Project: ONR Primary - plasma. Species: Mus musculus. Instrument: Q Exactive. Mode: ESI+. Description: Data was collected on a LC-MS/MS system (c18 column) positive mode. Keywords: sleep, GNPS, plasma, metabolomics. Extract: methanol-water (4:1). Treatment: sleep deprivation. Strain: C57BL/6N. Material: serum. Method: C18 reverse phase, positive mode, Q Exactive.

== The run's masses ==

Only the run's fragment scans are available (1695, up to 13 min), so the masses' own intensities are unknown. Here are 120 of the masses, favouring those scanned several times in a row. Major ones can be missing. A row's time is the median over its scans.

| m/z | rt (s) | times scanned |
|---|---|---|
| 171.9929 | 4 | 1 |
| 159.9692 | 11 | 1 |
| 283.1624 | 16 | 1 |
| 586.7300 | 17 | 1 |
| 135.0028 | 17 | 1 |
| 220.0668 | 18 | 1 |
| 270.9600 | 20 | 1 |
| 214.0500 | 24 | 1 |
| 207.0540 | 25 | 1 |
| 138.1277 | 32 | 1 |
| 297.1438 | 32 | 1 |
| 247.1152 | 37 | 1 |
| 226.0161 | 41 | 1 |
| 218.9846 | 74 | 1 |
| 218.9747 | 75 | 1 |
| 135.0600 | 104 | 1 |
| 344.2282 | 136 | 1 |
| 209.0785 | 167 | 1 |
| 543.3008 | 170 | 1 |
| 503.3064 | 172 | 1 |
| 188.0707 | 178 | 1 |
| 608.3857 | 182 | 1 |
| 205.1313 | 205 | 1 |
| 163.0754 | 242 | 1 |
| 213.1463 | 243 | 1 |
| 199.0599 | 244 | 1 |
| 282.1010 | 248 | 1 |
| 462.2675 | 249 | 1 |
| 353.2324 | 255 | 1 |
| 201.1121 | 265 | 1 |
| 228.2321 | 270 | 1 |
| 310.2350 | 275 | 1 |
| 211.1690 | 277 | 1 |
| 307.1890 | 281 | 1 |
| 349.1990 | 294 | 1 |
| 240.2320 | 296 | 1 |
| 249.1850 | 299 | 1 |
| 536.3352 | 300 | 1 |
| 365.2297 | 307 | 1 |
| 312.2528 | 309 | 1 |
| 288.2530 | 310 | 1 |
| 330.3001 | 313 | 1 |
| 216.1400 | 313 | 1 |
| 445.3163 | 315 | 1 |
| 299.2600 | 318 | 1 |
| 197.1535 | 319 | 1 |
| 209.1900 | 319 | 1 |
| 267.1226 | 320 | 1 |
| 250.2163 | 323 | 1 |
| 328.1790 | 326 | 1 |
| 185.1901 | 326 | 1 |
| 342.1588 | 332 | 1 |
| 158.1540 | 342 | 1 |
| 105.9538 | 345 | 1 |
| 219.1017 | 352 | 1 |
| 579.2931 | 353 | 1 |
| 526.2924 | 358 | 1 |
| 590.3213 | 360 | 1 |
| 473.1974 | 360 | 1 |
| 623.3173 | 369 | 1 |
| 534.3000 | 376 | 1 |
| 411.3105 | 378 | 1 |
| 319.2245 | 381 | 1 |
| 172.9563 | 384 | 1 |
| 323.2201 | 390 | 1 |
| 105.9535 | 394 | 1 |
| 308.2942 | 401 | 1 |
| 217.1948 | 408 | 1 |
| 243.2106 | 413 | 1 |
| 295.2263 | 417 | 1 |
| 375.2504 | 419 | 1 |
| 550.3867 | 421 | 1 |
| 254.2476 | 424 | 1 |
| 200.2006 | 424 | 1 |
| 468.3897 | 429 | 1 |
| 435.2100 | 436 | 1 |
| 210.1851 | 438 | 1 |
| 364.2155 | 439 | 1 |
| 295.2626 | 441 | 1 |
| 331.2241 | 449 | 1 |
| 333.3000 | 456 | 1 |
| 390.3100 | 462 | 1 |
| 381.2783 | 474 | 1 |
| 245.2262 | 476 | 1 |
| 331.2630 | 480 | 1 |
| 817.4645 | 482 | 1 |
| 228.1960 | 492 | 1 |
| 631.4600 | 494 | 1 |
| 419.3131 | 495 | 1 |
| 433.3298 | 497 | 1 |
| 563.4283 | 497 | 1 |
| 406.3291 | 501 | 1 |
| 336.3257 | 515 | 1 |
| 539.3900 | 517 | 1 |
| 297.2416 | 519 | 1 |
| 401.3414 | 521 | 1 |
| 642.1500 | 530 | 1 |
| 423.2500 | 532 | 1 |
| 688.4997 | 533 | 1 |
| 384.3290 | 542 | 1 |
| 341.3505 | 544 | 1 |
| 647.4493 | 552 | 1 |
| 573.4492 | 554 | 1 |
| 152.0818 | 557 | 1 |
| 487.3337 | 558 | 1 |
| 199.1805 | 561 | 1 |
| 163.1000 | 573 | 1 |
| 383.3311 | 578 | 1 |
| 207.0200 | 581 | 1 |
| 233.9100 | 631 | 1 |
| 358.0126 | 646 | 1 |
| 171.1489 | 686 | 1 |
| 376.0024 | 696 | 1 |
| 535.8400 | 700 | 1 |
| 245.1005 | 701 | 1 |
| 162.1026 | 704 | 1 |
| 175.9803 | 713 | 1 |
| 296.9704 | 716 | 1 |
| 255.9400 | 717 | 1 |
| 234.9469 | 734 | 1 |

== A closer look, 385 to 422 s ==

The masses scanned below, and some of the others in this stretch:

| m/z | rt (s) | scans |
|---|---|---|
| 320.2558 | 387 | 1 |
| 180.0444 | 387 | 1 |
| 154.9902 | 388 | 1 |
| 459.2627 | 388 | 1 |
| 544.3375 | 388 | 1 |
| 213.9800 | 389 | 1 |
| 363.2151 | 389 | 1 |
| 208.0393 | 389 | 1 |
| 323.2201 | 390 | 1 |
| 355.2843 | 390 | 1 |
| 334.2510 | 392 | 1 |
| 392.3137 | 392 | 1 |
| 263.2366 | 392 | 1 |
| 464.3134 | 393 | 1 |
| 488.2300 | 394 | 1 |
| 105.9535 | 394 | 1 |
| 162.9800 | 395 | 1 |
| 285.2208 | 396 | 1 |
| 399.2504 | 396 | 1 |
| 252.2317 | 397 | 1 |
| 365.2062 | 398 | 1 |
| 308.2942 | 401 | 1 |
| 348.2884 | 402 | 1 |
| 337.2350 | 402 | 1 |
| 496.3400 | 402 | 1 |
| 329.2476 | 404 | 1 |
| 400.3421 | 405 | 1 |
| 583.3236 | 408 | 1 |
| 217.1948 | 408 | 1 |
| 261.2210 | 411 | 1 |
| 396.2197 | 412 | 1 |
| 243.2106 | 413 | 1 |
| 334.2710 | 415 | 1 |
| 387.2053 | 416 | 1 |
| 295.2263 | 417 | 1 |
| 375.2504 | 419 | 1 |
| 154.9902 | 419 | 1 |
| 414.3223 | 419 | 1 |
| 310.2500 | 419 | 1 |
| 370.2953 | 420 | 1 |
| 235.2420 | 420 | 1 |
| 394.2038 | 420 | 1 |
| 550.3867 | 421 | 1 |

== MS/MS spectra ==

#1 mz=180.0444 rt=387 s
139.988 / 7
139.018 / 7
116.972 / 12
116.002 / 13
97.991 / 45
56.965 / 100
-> Probably not a sample metabolite as such: calcium adduct ion, CaC6H10N3O+. (p = 0.94)

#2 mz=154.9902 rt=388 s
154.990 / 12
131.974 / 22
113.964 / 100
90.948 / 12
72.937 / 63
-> Reads as inorganic or metal-containing ion. (p = 0.80)

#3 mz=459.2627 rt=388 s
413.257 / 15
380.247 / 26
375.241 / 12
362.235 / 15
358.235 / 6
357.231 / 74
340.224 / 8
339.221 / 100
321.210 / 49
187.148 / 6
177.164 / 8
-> Ranked ion formulas (unconfirmed): C21H39N4O5S+ 0.12. Losses from the precursor: CH2O2 to 413.257.

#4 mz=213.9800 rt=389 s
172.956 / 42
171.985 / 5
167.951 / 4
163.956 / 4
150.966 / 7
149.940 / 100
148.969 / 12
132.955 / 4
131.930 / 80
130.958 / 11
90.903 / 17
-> Reads as inorganic or metal-containing ion. (p = 0.80)

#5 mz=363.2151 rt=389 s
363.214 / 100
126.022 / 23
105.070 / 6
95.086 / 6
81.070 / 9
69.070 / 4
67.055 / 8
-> Small ions: 105.070 C8H9+, 95.086 C7H11+, 81.070 C6H9+, 69.070 C5H9+, 67.055 C5H7+.

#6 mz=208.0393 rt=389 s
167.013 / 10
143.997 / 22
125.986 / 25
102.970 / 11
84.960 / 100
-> Probably not a sample metabolite as such: calcium adduct ion, CaC7H10N3O2+. (p = 0.80)

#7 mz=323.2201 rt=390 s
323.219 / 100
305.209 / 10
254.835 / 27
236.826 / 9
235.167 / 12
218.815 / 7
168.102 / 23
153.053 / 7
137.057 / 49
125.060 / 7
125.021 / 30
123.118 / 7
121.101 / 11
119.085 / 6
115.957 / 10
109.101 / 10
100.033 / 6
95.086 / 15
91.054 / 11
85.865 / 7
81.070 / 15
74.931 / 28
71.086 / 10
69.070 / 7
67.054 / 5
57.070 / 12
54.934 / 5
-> Tentative composition C17H32NaO4+. A better scan would help confirm this. (p = 0.68).
Assigned peaks: 57.070 C4H9+; 67.054 C5H7+; 69.070 C5H9+; 71.086 C5H11+; 81.070 C6H9+; 91.054 C7H7+; 95.086 C7H11+; 109.101 C8H13+; 119.085 C9H11+; 121.101 C9H13+; 123.118 C9H15+; 125.021 C4H6NaO3+ (C13H26O lost); 125.060 C7H9O2+; 137.057 C6H10NaO2+ (C11H22O2 lost); 153.053 C6H10NaO3+ (C11H22O lost); 235.167 C13H24NaO2+ (C4H8O2 lost); 305.209 C17H30NaO3+ (H2O lost); 323.219 C17H32NaO4+ (precursor)

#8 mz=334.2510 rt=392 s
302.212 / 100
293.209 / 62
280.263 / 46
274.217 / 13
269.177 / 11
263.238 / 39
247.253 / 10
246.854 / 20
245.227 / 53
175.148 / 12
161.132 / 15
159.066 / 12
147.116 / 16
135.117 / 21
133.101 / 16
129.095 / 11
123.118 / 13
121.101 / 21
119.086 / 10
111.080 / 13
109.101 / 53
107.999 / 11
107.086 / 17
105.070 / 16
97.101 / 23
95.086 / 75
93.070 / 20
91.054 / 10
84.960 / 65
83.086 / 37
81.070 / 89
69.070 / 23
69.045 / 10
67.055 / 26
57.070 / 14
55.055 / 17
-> Small ions: 161.132 C12H17+, 147.116 C11H15+, 135.117 C10H15+, 133.101 C10H13+, 121.101 C9H13+, 119.086 C9H11+, 111.080 C7H11O+, 109.101 C8H13+, 107.086 C8H11+, 105.070 C8H9+, 97.101 C7H13+, 95.086 C7H11+, 93.070 C7H9+, 91.054 C7H7+, 83.086 C6H11+, 81.070 C6H9+, 69.070 C5H9+, 69.045 C3H5N2+, 67.055 C5H7+, 57.070 C4H9+, 55.055 C4H7+.

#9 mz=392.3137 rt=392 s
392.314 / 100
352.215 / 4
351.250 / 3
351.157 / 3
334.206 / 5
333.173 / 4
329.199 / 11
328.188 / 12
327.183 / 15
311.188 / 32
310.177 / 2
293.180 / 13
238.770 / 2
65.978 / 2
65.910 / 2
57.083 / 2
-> Ion formula C22H43NNaO3+; adduct and structure open. Another ion of the same compound would help confirm this.

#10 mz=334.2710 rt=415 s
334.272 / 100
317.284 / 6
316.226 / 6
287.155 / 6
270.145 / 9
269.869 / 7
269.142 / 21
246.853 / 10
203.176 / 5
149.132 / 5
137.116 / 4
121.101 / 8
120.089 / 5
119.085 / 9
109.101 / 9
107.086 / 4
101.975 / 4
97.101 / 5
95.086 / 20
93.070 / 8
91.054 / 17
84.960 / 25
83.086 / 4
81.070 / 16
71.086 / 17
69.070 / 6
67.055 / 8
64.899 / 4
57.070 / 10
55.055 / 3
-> Small ions: 121.101 C9H13+, 119.085 C9H11+, 109.101 C8H13+, 107.086 C8H11+, 97.101 C7H13+, 95.086 C7H11+, 93.070 C7H9+, 91.054 C7H7+, 83.086 C6H11+, 81.070 C6H9+, 71.086 C5H11+, 69.070 C5H9+, 67.055 C5H7+, 57.070 C4H9+. Often a marker: 91.054 (benzyl or tropylium); isomers are possible.

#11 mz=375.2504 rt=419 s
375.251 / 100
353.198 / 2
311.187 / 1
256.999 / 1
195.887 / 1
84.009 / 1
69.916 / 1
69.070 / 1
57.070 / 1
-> Tentative composition C21H36NaO4+. A better scan would help confirm this.

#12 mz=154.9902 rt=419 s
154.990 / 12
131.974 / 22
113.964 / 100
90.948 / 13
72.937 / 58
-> Reads as inorganic or metal-containing ion. (p = 0.80)

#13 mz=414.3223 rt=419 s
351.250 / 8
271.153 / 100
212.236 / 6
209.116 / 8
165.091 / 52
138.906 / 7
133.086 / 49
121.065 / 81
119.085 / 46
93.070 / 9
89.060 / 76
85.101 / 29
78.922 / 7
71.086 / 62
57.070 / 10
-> Tentatively nonoxynol 4, CCCCCCCCCc1ccc(OCCOCCOCCOCCO)cc1 or a related isomer (C23H40O5, [M+NH4]+). (p = 0.51).
Assigned peaks: 57.070 C4H9+; 71.086 C5H11+; 85.101 C6H13+; 93.070 C7H9+; 119.085 C9H11+; 121.065 C8H9O+; 165.091 C10H13O2+; 271.153 C14H23O5+ (C9H21N lost)

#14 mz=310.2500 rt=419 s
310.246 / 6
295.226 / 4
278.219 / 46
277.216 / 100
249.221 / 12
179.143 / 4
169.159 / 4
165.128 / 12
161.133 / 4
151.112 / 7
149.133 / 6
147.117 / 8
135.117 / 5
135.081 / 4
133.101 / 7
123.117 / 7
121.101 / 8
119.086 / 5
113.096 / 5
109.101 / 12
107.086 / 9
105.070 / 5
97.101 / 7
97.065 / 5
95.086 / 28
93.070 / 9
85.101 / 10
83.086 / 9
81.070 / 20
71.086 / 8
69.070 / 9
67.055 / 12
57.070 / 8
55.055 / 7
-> Small ions: 165.128 C11H17O+, 151.112 C10H15O+, 149.133 C11H17+, 147.117 C11H15+, 135.117 C10H15+, 133.101 C10H13+, 123.117 C9H15+, 121.101 C9H13+, 119.086 C9H11+, 109.101 C8H13+, 107.086 C8H11+, 97.101 C7H13+, 95.086 C7H11+, 93.070 C7H9+, 85.101 C6H13+, 83.086 C6H11+, 81.070 C6H9+, 71.086 C5H11+, 69.070 C5H9+, 67.055 C5H7+, 57.070 C4H9+, 55.055 C4H7+.

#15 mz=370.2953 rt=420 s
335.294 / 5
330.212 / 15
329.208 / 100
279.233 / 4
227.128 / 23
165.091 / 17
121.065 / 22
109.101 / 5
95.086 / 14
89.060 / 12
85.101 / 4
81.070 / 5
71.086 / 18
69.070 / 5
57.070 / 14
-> Likely formula C21H36O4 ([M+NH4]+, ion C21H40NO4+). (p = 0.96).
Assigned peaks: 57.070 C4H9+; 69.070 C5H9+; 71.086 C5H11+; 81.070 C6H9+; 85.101 C6H13+; 95.086 C7H11+; 109.101 C8H13+; 121.065 C8H9O+; 165.091 C10H13O2+; 227.128 C12H19O4+ (C9H21N lost); 279.233 C18H31O2+ (C3H9NO2 lost)

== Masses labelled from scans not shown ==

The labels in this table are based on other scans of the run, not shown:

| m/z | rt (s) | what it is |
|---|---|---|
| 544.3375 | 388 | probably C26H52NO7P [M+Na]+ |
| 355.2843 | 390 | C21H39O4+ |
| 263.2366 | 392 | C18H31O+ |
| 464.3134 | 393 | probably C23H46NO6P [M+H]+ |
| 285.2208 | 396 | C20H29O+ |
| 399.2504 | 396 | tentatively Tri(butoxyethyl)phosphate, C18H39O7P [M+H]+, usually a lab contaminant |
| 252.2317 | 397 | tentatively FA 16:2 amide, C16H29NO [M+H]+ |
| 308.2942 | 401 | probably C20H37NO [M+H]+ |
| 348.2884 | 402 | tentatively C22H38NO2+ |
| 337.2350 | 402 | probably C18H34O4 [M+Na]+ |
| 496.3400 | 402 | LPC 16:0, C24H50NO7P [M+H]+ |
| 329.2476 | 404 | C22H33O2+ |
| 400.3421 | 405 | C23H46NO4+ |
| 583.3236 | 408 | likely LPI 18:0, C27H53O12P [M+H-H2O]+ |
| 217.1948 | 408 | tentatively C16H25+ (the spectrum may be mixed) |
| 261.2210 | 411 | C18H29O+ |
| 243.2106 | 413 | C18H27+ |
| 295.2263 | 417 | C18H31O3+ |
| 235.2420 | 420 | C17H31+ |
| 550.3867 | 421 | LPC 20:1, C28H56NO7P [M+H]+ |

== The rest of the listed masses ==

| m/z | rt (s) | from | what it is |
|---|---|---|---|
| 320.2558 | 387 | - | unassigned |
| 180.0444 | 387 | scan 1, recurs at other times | probably a calcium adduct ion (perhaps background, or a peak's tail) |
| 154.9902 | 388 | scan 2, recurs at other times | probably an inorganic or metal-containing ion (perhaps background, or a peak's tail) |
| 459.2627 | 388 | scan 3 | unassigned |
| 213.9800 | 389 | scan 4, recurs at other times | probably an inorganic or metal-containing ion (perhaps background, or a peak's tail) |
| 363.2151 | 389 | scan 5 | unassigned |
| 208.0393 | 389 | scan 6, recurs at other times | probably a calcium adduct ion (perhaps background, or a peak's tail) |
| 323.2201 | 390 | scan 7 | tentatively C17H32NaO4+ |
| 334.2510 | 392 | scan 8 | unassigned |
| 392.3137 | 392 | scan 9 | probably C22H43NNaO3+ |
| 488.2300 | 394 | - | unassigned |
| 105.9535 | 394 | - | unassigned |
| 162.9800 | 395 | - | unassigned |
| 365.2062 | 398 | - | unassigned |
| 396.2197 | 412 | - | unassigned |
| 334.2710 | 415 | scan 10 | unassigned |
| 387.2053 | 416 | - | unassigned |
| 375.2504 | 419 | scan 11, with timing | probably [M+Na]+ of the molecule that gives 370.2953 (C21H36O4) |
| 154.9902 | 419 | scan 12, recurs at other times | probably an inorganic or metal-containing ion (perhaps background, or a peak's tail) |
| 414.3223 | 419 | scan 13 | tentatively nonoxynol 4 or an isomer, C23H40O5 [M+NH4]+, usually a lab contaminant |
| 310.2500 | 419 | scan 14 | unassigned |
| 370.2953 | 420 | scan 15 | probably C21H36O4 [M+NH4]+ |
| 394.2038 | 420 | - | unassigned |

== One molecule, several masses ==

- At 420 s, 2 masses probably come from one molecule, C21H36O4: 370.2953 [M+NH4]+ and 375.2504 [M+Na]+.